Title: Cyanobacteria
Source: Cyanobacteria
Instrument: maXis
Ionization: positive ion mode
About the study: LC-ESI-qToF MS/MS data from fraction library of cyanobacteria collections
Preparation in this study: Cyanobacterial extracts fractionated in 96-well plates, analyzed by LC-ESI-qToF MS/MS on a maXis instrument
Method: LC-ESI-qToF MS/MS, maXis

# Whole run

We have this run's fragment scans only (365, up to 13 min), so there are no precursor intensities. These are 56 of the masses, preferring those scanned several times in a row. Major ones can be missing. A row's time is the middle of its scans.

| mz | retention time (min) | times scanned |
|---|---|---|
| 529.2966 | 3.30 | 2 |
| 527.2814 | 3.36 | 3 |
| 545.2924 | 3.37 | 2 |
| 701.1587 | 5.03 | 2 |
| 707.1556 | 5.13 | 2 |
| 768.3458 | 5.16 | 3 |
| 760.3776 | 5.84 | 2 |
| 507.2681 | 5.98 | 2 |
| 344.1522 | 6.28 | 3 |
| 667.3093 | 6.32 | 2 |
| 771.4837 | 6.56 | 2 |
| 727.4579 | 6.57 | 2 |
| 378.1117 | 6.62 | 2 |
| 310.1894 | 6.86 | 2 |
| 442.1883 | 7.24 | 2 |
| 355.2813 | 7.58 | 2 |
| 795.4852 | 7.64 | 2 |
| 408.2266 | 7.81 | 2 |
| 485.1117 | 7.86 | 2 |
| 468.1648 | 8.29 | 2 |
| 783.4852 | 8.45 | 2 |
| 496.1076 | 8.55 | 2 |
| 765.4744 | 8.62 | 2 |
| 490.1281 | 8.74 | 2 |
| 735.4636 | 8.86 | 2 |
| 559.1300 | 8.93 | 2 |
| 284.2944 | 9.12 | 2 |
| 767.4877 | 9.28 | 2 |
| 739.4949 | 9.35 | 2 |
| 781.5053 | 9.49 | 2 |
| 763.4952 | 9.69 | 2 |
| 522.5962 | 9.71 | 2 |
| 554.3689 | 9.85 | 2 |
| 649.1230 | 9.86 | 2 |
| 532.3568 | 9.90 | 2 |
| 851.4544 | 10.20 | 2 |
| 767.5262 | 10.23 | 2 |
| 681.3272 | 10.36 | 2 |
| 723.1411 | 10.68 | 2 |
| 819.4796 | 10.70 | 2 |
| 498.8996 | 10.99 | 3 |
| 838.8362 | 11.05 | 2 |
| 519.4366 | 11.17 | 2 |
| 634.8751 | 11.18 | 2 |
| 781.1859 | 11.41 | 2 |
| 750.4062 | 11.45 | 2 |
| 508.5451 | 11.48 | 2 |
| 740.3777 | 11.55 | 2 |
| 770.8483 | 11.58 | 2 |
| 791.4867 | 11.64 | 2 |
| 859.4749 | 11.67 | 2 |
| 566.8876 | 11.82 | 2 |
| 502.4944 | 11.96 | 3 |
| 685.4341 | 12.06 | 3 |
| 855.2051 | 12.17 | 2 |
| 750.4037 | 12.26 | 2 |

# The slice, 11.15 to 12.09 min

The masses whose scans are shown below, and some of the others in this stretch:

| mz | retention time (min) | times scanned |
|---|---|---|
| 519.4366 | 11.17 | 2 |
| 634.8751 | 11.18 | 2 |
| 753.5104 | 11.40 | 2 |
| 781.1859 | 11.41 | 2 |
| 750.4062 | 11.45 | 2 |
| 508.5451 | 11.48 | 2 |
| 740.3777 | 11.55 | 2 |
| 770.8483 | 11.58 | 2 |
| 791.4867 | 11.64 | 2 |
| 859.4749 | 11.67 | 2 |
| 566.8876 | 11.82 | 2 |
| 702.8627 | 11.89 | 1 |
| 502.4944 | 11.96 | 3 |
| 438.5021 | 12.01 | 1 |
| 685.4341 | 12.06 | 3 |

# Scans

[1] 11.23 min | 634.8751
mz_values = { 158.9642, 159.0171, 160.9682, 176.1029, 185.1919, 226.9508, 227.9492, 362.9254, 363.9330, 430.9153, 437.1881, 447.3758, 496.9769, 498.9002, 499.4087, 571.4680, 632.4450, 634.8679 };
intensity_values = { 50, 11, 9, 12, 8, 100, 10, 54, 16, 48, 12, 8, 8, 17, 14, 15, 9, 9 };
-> Likely salt cluster ion. (p = 0.80)

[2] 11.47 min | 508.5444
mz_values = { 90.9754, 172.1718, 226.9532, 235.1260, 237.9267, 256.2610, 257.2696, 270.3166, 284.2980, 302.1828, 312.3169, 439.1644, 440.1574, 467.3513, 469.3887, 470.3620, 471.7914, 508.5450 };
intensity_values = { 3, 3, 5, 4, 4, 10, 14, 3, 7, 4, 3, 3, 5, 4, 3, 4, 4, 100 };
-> Tentatively N-octadecylhexadecanamide, CCCCCCCCCCCCCCCCCCNC(=O)CCCCCCCCCCCCCCC or a related isomer (C34H69NO, [M+H]+).

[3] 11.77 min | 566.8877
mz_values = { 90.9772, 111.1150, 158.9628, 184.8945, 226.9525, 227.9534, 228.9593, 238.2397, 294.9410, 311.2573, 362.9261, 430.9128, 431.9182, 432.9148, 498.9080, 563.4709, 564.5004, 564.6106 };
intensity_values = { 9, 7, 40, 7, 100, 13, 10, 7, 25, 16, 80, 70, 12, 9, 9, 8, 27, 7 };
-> Likely salt cluster ion. (p = 0.80)

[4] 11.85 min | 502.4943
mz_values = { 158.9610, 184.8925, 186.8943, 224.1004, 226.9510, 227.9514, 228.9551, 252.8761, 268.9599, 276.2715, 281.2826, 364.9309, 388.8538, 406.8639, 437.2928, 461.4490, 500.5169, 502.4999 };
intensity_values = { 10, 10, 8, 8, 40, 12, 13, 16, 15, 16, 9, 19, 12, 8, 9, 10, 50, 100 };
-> Best ion formula, uncertain: C32H65NNaO+. Another ion of the same compound would help confirm this. Some main peaks are unassigned, so the spectrum may be mixed.

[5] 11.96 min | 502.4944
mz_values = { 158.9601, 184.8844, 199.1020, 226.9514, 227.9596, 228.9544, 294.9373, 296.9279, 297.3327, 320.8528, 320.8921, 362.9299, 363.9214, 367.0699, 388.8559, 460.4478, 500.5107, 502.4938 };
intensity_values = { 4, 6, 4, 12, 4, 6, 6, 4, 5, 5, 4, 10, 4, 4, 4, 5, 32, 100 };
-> Best ion formula, uncertain: C32H65NNaO+. Another ion of the same compound would help confirm this.

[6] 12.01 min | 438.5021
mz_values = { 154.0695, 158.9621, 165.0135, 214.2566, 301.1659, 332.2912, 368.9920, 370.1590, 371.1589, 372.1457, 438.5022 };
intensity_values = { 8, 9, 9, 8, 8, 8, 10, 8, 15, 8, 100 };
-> Best ion formula, uncertain: C30H64N+. A better scan would help confirm this.

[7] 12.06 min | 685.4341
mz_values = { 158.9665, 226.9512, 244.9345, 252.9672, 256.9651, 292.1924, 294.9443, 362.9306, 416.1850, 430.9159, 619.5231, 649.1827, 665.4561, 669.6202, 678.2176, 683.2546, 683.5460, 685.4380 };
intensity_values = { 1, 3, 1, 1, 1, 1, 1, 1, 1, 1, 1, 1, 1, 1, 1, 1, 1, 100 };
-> Ion formula C42H63NaO4P+; adduct and structure open. Another ion of the same compound would help confirm this.

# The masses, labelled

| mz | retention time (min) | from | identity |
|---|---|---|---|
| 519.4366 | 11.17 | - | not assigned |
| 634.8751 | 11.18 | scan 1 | probably a salt cluster ion |
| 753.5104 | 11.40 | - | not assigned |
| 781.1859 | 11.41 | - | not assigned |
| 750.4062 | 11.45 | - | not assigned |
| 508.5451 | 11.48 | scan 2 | tentatively N-octadecylhexadecanamide or an isomer, C34H69NO [M+H]+ |
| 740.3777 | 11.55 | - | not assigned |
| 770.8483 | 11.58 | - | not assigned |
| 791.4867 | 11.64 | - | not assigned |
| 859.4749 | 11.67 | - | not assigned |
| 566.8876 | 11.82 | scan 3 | probably a salt cluster ion |
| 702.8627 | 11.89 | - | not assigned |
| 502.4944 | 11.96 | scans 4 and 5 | tentatively C32H65NNaO+ (the spectrum may be mixed) |
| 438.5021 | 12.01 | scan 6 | tentatively C30H64N+ |
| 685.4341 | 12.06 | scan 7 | probably C42H63NaO4P+ |